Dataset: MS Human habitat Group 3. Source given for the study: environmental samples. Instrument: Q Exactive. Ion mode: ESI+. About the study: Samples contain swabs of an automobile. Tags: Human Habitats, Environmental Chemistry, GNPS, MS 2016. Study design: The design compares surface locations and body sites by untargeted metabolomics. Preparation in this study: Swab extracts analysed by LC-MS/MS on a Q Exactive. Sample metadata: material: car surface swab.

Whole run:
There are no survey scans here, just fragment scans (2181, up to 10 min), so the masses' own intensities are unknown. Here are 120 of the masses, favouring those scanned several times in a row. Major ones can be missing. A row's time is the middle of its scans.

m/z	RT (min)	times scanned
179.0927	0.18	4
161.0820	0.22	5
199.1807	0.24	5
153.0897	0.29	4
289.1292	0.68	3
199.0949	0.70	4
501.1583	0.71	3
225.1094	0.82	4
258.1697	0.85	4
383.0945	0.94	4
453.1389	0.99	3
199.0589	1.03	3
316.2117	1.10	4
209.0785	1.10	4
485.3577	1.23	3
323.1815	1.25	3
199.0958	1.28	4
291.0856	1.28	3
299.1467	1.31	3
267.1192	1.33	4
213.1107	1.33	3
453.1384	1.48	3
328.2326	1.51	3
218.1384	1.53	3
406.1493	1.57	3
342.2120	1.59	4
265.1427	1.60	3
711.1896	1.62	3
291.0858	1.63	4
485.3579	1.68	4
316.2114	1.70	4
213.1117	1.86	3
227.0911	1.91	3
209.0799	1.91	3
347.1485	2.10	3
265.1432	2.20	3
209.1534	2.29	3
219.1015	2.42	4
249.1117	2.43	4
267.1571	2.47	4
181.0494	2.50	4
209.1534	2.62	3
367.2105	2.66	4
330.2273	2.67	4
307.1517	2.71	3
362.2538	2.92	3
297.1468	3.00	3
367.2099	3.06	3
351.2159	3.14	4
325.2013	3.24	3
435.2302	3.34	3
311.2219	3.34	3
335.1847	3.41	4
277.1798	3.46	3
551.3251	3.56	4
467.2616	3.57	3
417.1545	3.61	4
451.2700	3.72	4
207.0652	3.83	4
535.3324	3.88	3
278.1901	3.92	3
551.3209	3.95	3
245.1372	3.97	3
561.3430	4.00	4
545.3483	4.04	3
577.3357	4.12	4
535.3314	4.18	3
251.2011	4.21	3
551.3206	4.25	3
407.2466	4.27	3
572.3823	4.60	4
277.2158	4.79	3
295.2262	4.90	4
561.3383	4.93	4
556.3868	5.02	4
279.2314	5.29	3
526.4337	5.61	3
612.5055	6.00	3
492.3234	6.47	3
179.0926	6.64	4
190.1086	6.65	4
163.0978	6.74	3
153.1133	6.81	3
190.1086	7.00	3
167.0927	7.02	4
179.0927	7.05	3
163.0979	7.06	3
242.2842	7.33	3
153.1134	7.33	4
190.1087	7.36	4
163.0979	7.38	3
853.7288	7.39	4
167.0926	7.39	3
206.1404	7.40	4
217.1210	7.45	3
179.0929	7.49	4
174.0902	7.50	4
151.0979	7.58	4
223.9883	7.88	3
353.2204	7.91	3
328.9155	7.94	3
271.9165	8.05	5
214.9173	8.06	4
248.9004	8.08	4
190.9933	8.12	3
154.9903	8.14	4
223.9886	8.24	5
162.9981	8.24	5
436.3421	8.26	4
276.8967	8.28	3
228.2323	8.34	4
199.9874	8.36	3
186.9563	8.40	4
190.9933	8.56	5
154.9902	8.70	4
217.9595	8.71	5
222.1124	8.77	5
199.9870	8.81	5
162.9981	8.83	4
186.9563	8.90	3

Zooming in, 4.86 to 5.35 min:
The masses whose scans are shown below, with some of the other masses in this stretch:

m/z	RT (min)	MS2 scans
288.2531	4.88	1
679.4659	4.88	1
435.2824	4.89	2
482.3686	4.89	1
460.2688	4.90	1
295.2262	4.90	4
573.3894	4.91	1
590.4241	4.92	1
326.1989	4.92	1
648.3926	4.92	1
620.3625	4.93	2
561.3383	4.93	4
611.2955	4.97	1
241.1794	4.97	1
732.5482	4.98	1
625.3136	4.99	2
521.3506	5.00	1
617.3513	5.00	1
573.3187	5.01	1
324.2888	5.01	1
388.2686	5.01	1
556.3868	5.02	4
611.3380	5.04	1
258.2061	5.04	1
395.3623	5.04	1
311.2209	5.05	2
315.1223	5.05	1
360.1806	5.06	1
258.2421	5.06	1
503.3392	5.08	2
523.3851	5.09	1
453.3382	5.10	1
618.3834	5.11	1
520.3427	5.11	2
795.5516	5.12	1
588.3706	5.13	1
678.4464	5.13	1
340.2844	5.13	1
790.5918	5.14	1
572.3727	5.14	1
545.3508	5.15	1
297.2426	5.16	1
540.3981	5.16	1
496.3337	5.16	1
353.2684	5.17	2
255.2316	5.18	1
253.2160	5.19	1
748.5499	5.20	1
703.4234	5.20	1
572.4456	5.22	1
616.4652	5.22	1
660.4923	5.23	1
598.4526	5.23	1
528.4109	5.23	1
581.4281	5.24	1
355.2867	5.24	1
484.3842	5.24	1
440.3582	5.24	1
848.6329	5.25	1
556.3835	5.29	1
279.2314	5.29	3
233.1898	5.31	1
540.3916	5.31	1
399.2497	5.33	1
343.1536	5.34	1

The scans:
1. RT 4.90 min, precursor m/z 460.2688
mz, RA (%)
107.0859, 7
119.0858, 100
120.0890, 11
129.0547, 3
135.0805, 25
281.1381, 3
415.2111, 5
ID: Best formula C25H35N5O2 as [M+Na]+; not identified further.
Annotated peaks:
- 107.0859 C8H11+
- 119.0858 C9H11+
- 415.2111 C23H28N4NaO2+ (C2H7N lost)

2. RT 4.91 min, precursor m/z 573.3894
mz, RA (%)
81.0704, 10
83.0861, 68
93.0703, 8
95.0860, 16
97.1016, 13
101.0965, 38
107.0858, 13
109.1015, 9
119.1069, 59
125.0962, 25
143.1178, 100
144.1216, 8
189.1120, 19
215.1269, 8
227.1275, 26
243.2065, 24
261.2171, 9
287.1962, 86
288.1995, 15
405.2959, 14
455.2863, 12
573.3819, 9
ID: The ion at 287.1962 would be the monomer if this is a proton-bound dimer. Ranked ion formulas (unconfirmed): C33H53N2O6+, score 0.69. Under C33H53N2O6+: fragments: 405.2959 C20H41N2O6+, 287.1962 C14H27N2O4+, 261.2171 C13H29N2O3+, 243.2065 C13H27N2O2+, 227.1275 C12H19O4+, 189.1120 C9H17O4+, 143.1178 C7H15N2O+, 119.1069 C6H15O2+, 109.1015 C8H13+, 107.0858 C8H11+, 101.0965 C6H13O+, 97.1016 C7H13+, 95.0860 C7H11+, 93.0703 C7H9+, 83.0861 C6H11+, 81.0704 C6H9+. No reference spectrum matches.

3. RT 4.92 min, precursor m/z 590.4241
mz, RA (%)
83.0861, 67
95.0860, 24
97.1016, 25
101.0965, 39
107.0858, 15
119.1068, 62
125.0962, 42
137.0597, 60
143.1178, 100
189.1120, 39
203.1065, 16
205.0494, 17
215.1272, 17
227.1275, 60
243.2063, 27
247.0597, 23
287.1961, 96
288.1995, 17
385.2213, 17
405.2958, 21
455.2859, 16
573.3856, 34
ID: Fragments with one fitting formula: 143.1178 C7H15N2O+, 119.1068 C6H15O2+, 107.0858 C8H11+, 101.0965 C6H13O+, 97.1016 C7H13+, 95.0860 C7H11+, 83.0861 C6H11+. No confident formula. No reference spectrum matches.

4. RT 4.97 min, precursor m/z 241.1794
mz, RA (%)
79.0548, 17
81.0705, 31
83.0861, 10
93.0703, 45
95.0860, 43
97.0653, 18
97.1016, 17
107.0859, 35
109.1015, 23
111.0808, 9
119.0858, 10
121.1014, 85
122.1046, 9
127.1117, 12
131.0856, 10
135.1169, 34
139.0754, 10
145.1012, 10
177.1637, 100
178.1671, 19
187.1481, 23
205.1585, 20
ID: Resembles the [M+H-H2O]+ spectrum of Brassylic acid (O=C(O)CCCCCCCCCCCC(=O)O, m/z 227.1642); the precursor differs by +CH2. Ion formula C14H25O3+. The formula is firmer than the structure.
Annotated peaks:
- 79.0548 C6H7+ (C8H18O3 lost)
- 81.0705 C6H9+ (C8H16O3 lost)
- 83.0861 C6H11+ (C8H14O3 lost)
- 93.0703 C7H9+ (C7H16O3 lost)
- 95.0860 C7H11+ (C7H14O3 lost)
- 97.0653 C6H9O+ (C8H16O2 lost)
- 97.1016 C7H13+ (C7H12O3 lost)
- 107.0859 C8H11+ (C6H14O3 lost)
- 109.1015 C8H13+ (C6H12O3 lost)
- 111.0808 C7H11O+ (C7H14O2 lost)
- 119.0858 C9H11+
- 121.1014 C9H13+ (C5H12O3 lost)
- 131.0856 C10H11+
- 135.1169 C10H15+ (C4H10O3 lost)
- 145.1012 C11H13+
- 177.1637 C13H21+ (CH2O2 + H2O lost)
- 187.1481 C14H19+ (3 H2O lost)
- 205.1585 C14H21O+ (2 H2O lost)

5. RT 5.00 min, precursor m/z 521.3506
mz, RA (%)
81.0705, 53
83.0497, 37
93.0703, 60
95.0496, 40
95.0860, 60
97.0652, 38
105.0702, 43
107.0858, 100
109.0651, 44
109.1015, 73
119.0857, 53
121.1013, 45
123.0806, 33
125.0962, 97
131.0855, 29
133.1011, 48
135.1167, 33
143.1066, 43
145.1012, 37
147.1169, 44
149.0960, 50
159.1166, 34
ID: Fragments with one fitting formula: 159.1166 C12H15+, 149.0960 C10H13O+, 147.1169 C11H15+, 145.1012 C11H13+, 143.1066 C8H15O2+, 135.1167 C10H15+, 133.1011 C10H13+, 131.0855 C10H11+, 121.1013 C9H13+, 119.0857 C9H11+, 109.1015 C8H13+, 109.0651 C7H9O+, 107.0858 C8H11+, 105.0702 C8H9+, 97.0652 C6H9O+, 95.0860 C7H11+, 95.0496 C6H7O+, 93.0703 C7H9+, 83.0497 C5H7O+, 81.0705 C6H9+. Ranked ion formulas (unconfirmed): C27H53O7S+, score 0.14. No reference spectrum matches.

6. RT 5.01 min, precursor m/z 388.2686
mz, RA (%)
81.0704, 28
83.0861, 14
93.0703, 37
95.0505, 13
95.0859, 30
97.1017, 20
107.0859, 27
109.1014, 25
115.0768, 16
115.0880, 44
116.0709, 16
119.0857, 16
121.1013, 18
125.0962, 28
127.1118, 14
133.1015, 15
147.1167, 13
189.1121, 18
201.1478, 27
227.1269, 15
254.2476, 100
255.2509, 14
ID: The ion is C20H38NO6+.
Annotated peaks:
- 81.0704 C6H9+
- 83.0861 C6H11+
- 93.0703 C7H9+
- 95.0859 C7H11+
- 97.1017 C7H13+
- 107.0859 C8H11+
- 109.1014 C8H13+
- 119.0857 C9H11+
- 121.1013 C9H13+
- 127.1118 C8H15O+
- 133.1015 C10H13+
- 147.1167 C11H15+
- 189.1121 C9H17O4+ (C11H21NO2 lost)
- 201.1478 C11H21O3+ (C9H17NO3 lost)
- 254.2476 C16H32NO+ (C4H6O5 lost)

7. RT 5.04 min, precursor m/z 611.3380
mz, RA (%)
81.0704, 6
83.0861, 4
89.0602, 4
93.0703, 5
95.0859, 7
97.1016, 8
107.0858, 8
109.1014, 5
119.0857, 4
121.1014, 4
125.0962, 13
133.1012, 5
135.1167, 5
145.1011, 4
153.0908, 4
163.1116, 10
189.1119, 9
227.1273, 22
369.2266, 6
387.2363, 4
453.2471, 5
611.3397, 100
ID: Fragments with one fitting formula: 163.1116 C11H15O+, 145.1011 C11H13+, 135.1167 C10H15+, 133.1012 C10H13+, 121.1014 C9H13+, 119.0857 C9H11+, 109.1014 C8H13+, 107.0858 C8H11+, 97.1016 C7H13+, 95.0859 C7H11+, 93.0703 C7H9+, 89.0602 C4H9O2+, 83.0861 C6H11+, 81.0704 C6H9+. No confident formula. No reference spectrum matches.

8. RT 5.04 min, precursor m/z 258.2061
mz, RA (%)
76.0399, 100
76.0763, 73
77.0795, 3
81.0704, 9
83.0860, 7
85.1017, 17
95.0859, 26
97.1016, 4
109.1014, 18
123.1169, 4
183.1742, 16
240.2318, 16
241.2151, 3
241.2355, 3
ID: C14H27NO3, [M+H]+: N-Lauroylglycine or an isomer (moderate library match). CCCCCCCCCCCC(=O)NCC(=O)O Branching and double-bond position are not determined by this spectrum. (Organic acids and derivatives > Carboxylic acids and derivatives).
Annotated peaks:
- 76.0399 C2H6NO2+ (C12H22O lost)
- 81.0704 C6H9+ (C8H19NO3 lost)
- 83.0860 C6H11+ (C8H17NO3 lost)
- 85.1017 C6H13+ (C8H15NO3 lost)
- 95.0859 C7H11+ (C7H17NO3 lost)
- 97.1016 C7H13+ (C7H15NO3 lost)
- 109.1014 C8H13+ (C6H15NO3 lost)
- 123.1169 C9H15+ (C5H13NO3 lost)
- 183.1742 C12H23O+ (C2H5NO2 lost)

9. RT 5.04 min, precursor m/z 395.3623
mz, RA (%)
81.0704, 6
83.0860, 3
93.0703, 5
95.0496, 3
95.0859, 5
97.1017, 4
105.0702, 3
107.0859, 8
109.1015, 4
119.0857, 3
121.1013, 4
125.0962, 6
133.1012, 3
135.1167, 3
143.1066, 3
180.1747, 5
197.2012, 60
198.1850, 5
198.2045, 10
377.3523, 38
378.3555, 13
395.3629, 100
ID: The ion is C24H47N2O2+.
Annotated peaks:
- 81.0704 C6H9+
- 83.0860 C6H11+
- 93.0703 C7H9+
- 95.0496 C6H7O+
- 95.0859 C7H11+
- 97.1017 C7H13+
- 105.0702 C8H9+
- 107.0859 C8H11+
- 109.1015 C8H13+
- 119.0857 C9H11+
- 121.1013 C9H13+
- 133.1012 C10H13+
- 135.1167 C10H15+
- 143.1066 C8H15O2+
- 180.1747 C12H22N+
- 197.2012 C12H25N2+ (C12H22O2 lost)
- 198.1850 C12H24NO+ (C12H23NO lost)
- 377.3523 C24H45N2O+ (H2O lost)
- 395.3629 precursor

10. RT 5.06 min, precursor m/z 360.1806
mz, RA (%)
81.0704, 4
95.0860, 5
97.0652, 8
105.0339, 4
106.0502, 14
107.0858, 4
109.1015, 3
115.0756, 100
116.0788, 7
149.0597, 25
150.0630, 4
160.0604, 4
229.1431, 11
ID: The ion is C20H26NO5+.
Annotated peaks:
- 95.0860 C7H11+
- 97.0652 C6H9O+
- 115.0756 C6H11O2+
- 149.0597 C9H9O2+
- 160.0604 C6H10NO4+
- 229.1431 C12H21O4+ (C8H5NO lost)

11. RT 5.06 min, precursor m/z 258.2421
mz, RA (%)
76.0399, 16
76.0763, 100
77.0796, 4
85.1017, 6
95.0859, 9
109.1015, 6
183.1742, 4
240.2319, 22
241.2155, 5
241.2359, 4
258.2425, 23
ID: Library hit: Lauric isopropanolamide; C15H31NO2; [M+H]+; CCCCCCCCCCCC(=O)NCC(C)O. Branching and double-bond position are not determined by this spectrum. (Lipids and lipid-like molecules / Fatty Acyls).
Annotated peaks:
- 76.0763 C3H10NO+ (C12H22O lost)
- 85.1017 C6H13+ (C9H19NO2 lost)
- 95.0859 C7H11+
- 109.1015 C8H13+
- 183.1742 C12H23O+ (C3H9NO lost)
- 240.2319 C15H30NO+ (H2O lost)
- 258.2425 precursor

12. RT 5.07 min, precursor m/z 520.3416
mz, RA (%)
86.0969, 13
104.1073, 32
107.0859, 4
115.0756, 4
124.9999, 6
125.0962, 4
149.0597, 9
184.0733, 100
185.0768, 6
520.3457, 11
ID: The ion is C26H51NO7P+. Likely class: Glycerophospholipids.
Annotated peaks:
- 86.0969 C5H12N+
- 104.1073 C5H14NO+
- 115.0756 C6H11O2+
- 124.9999 C2H6O4P+
- 149.0597 C9H9O2+
- 184.0733 C5H15NO4P+
- 520.3457 precursor

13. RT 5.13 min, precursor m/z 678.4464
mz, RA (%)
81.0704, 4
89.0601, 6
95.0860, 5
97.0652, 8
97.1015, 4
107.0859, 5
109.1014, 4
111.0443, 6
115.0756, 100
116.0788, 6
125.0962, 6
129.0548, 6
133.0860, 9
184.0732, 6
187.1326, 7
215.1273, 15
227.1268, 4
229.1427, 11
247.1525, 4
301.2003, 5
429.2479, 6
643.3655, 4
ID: Fragments with one fitting formula: 133.0860 C6H13O3+, 129.0548 C6H9O3+, 115.0756 C6H11O2+, 111.0443 C6H7O2+, 107.0859 C8H11+, 97.0652 C6H9O+, 95.0860 C7H11+, 89.0601 C4H9O2+. Ranked ion formulas (unconfirmed): C40H60N3O6+, score 0.17. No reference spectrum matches.

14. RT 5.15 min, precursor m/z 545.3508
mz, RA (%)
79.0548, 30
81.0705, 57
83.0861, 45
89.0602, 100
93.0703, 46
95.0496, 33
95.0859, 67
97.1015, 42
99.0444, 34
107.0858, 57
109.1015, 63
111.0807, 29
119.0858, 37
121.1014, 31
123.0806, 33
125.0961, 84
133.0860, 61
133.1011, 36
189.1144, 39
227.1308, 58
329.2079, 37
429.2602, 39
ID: Fragments with one fitting formula: 133.1011 C10H13+, 133.0860 C6H13O3+, 121.1014 C9H13+, 119.0858 C9H11+, 111.0807 C7H11O+, 109.1015 C8H13+, 107.0858 C8H11+, 99.0444 C5H7O2+, 97.1015 C7H13+, 95.0859 C7H11+, 95.0496 C6H7O+, 93.0703 C7H9+, 89.0602 C4H9O2+, 83.0861 C6H11+, 81.0705 C6H9+, 79.0548 C6H7+. No confident formula. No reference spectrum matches.

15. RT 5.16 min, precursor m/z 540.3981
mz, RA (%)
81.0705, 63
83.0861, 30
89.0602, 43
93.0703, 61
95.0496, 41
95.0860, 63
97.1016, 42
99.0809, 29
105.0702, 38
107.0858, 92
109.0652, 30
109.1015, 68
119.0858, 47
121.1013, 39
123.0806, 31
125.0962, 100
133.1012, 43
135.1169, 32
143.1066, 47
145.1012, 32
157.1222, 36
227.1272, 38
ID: Fragments with one fitting formula: 157.1222 C9H17O2+, 145.1012 C11H13+, 143.1066 C8H15O2+, 135.1169 C10H15+, 133.1012 C10H13+, 121.1013 C9H13+, 119.0858 C9H11+, 109.1015 C8H13+, 109.0652 C7H9O+, 107.0858 C8H11+, 105.0702 C8H9+, 99.0809 C6H11O+, 97.1016 C7H13+, 95.0860 C7H11+, 95.0496 C6H7O+, 93.0703 C7H9+, 89.0602 C4H9O2+, 83.0861 C6H11+, 81.0705 C6H9+. No confident formula. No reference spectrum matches.

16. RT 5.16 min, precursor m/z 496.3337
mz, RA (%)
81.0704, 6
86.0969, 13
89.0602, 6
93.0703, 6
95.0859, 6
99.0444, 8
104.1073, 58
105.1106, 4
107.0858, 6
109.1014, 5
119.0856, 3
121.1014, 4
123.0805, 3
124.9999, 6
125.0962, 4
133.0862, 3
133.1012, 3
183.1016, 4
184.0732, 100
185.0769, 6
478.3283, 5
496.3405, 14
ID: Fragments with one fitting formula: 109.1014 C8H13+, 107.0858 C8H11+, 104.1073 C5H14NO+, 99.0444 C5H7O2+, 95.0859 C7H11+, 93.0703 C7H9+, 89.0602 C4H9O2+, 86.0969 C5H12N+, 81.0704 C6H9+. No confident formula. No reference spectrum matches.

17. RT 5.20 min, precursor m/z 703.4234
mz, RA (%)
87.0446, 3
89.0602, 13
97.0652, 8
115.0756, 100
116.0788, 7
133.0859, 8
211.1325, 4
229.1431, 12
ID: Fragments with one fitting formula: 133.0859 C6H13O3+, 115.0756 C6H11O2+, 97.0652 C6H9O+, 89.0602 C4H9O2+. Ranked ion formulas (unconfirmed): C40H63O8S+, score 0.18; C36H63O13+, score 0.17. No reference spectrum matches.

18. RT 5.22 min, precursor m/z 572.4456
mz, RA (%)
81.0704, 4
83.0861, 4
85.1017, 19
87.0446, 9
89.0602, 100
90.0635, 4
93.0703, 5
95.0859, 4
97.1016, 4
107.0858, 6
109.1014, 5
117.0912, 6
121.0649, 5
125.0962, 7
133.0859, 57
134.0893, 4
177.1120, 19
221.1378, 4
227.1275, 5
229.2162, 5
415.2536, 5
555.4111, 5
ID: Fragments with one fitting formula: 133.0859 C6H13O3+, 121.0649 C8H9O+, 117.0912 C6H13O2+, 109.1014 C8H13+, 107.0858 C8H11+, 89.0602 C4H9O2+, 87.0446 C4H7O2+, 85.1017 C6H13+. No confident formula. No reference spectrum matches.

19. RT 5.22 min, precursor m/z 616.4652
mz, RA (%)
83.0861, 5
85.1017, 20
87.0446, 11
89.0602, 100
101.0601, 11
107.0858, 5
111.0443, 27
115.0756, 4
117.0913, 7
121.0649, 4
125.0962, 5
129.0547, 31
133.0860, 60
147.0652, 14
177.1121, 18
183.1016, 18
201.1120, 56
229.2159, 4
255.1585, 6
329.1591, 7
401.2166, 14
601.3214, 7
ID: Likely formula C30H62O11 ([M+NH4]+, ion C30H66NO11+). This scan alone may not settle the call.
Annotated peaks:
- 83.0861 C6H11+
- 85.1017 C6H13+
- 87.0446 C4H7O2+
- 89.0602 C4H9O2+
- 101.0601 C5H9O2+
- 107.0858 C8H11+
- 111.0443 C6H7O2+
- 115.0756 C6H11O2+
- 117.0913 C6H13O2+
- 121.0649 C8H9O+
- 129.0547 C6H9O3+
- 133.0860 C6H13O3+
- 147.0652 C6H11O4+
- 177.1121 C8H17O4+
- 183.1016 C10H15O3+
- 201.1120 C10H17O4+
- 229.2159 C14H29O2+
- 255.1585 C14H23O4+
- 329.1591 C16H25O7+
Chance of each structure for C30H62O11 [M+NH4]+:
- CCCCCCCCCCOCCOCCOCCOCCOCCOCCOCCOCCOCCOCCO: 0.48
- other: 0.52

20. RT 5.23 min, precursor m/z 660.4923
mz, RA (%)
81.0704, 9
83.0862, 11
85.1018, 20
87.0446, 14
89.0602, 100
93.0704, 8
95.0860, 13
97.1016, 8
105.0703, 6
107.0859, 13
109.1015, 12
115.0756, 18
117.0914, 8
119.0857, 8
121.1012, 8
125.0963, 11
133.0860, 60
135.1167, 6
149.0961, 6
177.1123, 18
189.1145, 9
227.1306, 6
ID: Fragments with one fitting formula: 149.0961 C10H13O+, 135.1167 C10H15+, 133.0860 C6H13O3+, 121.1012 C9H13+, 119.0857 C9H11+, 117.0914 C6H13O2+, 115.0756 C6H11O2+, 109.1015 C8H13+, 107.0859 C8H11+, 105.0703 C8H9+, 97.1016 C7H13+, 95.0860 C7H11+, 93.0704 C7H9+, 89.0602 C4H9O2+, 87.0446 C4H7O2+, 85.1018 C6H13+, 83.0862 C6H11+, 81.0704 C6H9+. No confident formula. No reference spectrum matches.

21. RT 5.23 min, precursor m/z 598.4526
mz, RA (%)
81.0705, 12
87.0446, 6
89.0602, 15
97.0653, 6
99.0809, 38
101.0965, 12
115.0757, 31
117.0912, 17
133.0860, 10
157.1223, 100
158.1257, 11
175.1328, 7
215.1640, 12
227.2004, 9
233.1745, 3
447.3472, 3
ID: Likely formula C30H60O10 ([M+NH4]+, ion C30H64NO10+). Likely class: Organooxygen compounds.
Annotated peaks:
- 81.0705 C6H9+
- 87.0446 C4H7O2+
- 89.0602 C4H9O2+
- 97.0653 C6H9O+
- 99.0809 C6H11O+
- 101.0965 C6H13O+
- 115.0757 C6H11O2+
- 117.0912 C6H13O2+
- 133.0860 C6H13O3+
- 157.1223 C9H17O2+
- 175.1328 C9H19O3+
- 215.1640 C12H23O3+
- 227.2004 C14H27O2+
Chance of each structure for C30H60O10 [M+NH4]+:
- C=CCOCC(C)OCC(C)OCC(C)OCC(C)OCC(C)OCC(C)OCC(C)OCC(C)OCC(C)O (in silico): 0.16
- C=CCOC(C)COC(C)COC(C)COC(C)COC(C)COC(C)COC(C)COC(C)COC(C)CO (in silico): 0.04
- 1,5,9,13,17,21,25,29,33,37-decaoxacyclotetracontane, C1COCCCOCCCOCCCOCCCOCCCOCCCOCCCOCCCOCCCOC1: 0.03
- other: 0.77

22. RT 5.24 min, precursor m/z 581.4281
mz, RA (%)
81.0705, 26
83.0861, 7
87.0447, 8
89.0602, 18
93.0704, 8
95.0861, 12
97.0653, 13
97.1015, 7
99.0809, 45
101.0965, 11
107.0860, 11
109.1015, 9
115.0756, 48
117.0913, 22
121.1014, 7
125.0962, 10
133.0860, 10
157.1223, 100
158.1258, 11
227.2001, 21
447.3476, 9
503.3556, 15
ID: Appears at about the same time as scan 21, and together they fit one molecule, C30H60O10, as [M+NH4]+ there and [M+H]+ here. The ion is then C30H61O10+.
Annotated peaks:
- 81.0705 C6H9+
- 83.0861 C6H11+
- 87.0447 C4H7O2+
- 89.0602 C4H9O2+
- 93.0704 C7H9+
- 95.0861 C7H11+
- 97.0653 C6H9O+
- 97.1015 C7H13+
- 99.0809 C6H11O+
- 101.0965 C6H13O+
- 107.0860 C8H11+
- 109.1015 C8H13+
- 115.0756 C6H11O2+
- 117.0913 C6H13O2+
- 121.1014 C9H13+
- 133.0860 C6H13O3+
- 157.1223 C9H17O2+
- 227.2001 C14H27O2+
- 447.3476 C28H47O4+
Chance of each structure for C30H60O10 [M+H]+:
- C=CCOCC(C)OCC(C)OCC(C)OCC(C)OCC(C)OCC(C)OCC(C)OCC(C)OCC(C)O (in silico): 0.06
- 1,5,9,13,17,21,25,29,33,37-decaoxacyclotetracontane, C1COCCCOCCCOCCCOCCCOCCCOCCCOCCCOCCCOCCCOC1: 0.05
- other: 0.89

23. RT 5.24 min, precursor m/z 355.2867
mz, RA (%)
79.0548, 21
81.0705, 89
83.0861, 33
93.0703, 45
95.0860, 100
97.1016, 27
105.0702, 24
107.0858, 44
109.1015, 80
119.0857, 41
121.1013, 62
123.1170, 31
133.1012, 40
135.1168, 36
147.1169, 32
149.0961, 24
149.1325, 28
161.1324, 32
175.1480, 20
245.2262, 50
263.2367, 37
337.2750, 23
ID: Fragments with one fitting formula: 149.1325 C11H17+, 149.0961 C10H13O+, 147.1169 C11H15+, 135.1168 C10H15+, 133.1012 C10H13+, 123.1170 C9H15+, 121.1013 C9H13+, 119.0857 C9H11+, 109.1015 C8H13+, 107.0858 C8H11+, 105.0702 C8H9+, 97.1016 C7H13+, 95.0860 C7H11+, 93.0703 C7H9+, 83.0861 C6H11+, 81.0705 C6H9+, 79.0548 C6H7+. No confident formula. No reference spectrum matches.

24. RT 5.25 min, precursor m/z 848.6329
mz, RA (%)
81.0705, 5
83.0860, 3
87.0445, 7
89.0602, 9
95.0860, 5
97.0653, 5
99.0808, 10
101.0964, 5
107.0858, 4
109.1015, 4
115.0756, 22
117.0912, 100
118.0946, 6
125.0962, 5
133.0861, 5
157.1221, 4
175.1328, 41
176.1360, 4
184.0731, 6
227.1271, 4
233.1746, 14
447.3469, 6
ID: Best ion formula, uncertain: C42H90NO15+. This ion alone may not settle the call.
Annotated peaks:
- 81.0705 C6H9+
- 87.0445 C4H7O2+
- 89.0602 C4H9O2+
- 95.0860 C7H11+
- 97.0653 C6H9O+
- 99.0808 C6H11O+
- 101.0964 C6H13O+
- 115.0756 C6H11O2+
- 117.0912 C6H13O2+
- 133.0861 C6H13O3+
- 157.1221 C9H17O2+
- 175.1328 C9H19O3+
- 233.1746 C12H25O4+
- 447.3469 C28H47O4+

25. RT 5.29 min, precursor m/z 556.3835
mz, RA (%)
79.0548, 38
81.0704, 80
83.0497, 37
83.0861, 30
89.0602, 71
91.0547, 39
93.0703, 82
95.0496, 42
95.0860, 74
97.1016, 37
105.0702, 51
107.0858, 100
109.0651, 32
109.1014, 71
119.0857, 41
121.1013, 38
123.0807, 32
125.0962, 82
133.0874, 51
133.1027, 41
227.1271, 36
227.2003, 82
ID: Ranked ion formulas (unconfirmed): C30H54NO8+, score 0.72. Under C30H54NO8+: peaks explained: 227.2003 C14H27O2+, 227.1271 C12H19O4+, 121.1013 C9H13+, 119.0857 C9H11+, 109.1014 C8H13+, 109.0651 C7H9O+, 107.0858 C8H11+, 105.0702 C8H9+, 97.1016 C7H13+, 95.0860 C7H11+, 95.0496 C6H7O+, 93.0703 C7H9+, 91.0547 C7H7+, 83.0861 C6H11+, 83.0497 C5H7O+, 81.0704 C6H9+, 79.0548 C6H7+. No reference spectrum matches. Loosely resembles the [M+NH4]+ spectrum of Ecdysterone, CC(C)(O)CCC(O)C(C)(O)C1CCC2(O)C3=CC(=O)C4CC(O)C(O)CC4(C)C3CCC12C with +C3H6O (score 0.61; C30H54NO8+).

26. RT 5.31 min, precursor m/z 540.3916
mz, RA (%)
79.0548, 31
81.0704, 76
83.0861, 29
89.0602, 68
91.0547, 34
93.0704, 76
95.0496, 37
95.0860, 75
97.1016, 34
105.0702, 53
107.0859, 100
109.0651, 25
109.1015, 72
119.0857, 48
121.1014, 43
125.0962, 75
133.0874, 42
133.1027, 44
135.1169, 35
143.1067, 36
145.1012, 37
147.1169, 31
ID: Fragments with one fitting formula: 147.1169 C11H15+, 145.1012 C11H13+, 143.1067 C8H15O2+, 135.1169 C10H15+, 121.1014 C9H13+, 119.0857 C9H11+, 109.1015 C8H13+, 109.0651 C7H9O+, 107.0859 C8H11+, 105.0702 C8H9+, 97.1016 C7H13+, 95.0860 C7H11+, 95.0496 C6H7O+, 93.0704 C7H9+, 91.0547 C7H7+, 89.0602 C4H9O2+, 83.0861 C6H11+, 81.0704 C6H9+, 79.0548 C6H7+. Ranked ion formulas (unconfirmed): C27H58NO7S+, score 0.13. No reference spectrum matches.

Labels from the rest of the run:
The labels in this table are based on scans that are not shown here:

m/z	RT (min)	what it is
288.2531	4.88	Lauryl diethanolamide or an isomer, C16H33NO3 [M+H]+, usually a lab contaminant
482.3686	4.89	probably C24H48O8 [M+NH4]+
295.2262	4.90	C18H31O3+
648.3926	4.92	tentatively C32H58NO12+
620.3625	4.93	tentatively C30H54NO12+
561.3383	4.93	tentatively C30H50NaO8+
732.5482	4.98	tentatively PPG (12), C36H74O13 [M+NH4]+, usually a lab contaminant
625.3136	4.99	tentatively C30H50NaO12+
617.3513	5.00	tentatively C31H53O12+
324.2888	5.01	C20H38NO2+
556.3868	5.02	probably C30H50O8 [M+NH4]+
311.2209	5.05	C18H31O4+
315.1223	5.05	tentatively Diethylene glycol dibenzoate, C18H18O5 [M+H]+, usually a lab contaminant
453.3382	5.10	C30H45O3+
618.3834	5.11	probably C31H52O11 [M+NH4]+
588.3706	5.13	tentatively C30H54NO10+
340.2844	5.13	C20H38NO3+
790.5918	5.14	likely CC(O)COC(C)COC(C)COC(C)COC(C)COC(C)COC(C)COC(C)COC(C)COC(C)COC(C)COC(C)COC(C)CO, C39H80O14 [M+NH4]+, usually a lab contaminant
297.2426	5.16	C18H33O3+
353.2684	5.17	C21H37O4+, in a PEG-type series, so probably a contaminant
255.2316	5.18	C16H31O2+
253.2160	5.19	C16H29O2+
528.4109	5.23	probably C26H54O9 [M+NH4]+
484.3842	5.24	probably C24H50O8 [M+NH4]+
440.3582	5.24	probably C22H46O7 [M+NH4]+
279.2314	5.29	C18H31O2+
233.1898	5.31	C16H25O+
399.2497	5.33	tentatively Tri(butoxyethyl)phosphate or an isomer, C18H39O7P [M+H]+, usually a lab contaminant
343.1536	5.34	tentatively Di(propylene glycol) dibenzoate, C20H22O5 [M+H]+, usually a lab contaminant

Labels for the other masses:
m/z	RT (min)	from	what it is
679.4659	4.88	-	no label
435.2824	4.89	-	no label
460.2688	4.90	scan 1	probably C25H35N5O2 [M+Na]+
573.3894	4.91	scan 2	no label
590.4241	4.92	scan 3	no label
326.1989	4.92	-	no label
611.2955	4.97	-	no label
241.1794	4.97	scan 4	C14H25O3+
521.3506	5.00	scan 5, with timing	probably [M+H-H2O]+ of the molecule that gives 556.3868 (C30H50O8)
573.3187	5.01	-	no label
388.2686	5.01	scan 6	C20H38NO6+
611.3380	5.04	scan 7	no label
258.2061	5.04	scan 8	tentatively N-Lauroylglycine or an isomer, C14H27NO3 [M+H]+
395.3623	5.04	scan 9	C24H47N2O2+
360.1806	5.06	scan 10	C20H26NO5+
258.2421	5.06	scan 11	putatively Lauric isopropanolamide or an isomer, C15H31NO2 [M+H]+
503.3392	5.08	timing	probably [M+H-2H2O]+ of the molecule that gives 556.3868 (C30H50O8)
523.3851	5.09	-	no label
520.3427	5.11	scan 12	C26H51NO7P+
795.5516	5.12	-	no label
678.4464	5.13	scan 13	no label
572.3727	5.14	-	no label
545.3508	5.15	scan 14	no label
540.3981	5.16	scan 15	no label
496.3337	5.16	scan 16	no label
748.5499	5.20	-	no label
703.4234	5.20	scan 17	no label
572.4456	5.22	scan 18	no label
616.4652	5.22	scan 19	probably C30H62O11 [M+NH4]+
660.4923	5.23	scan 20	no label
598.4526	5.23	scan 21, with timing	probably [M+NH4]+ of the molecule that gives 581.4281 (C30H60O10)
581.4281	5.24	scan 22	probably C30H60O10 [M+H]+
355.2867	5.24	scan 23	no label
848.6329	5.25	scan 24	tentatively C42H90NO15+
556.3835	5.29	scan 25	no label
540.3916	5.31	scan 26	no label

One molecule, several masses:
- At 5.02 min, 3 masses probably come from one molecule, C30H50O8: 556.3868 [M+NH4]+, 521.3506 [M+H-H2O]+ and 503.3392 [M+H-2H2O]+.
- At 5.24 min, 2 masses probably come from one molecule, C30H60O10: 581.4281 [M+H]+ and 598.4526 [M+NH4]+.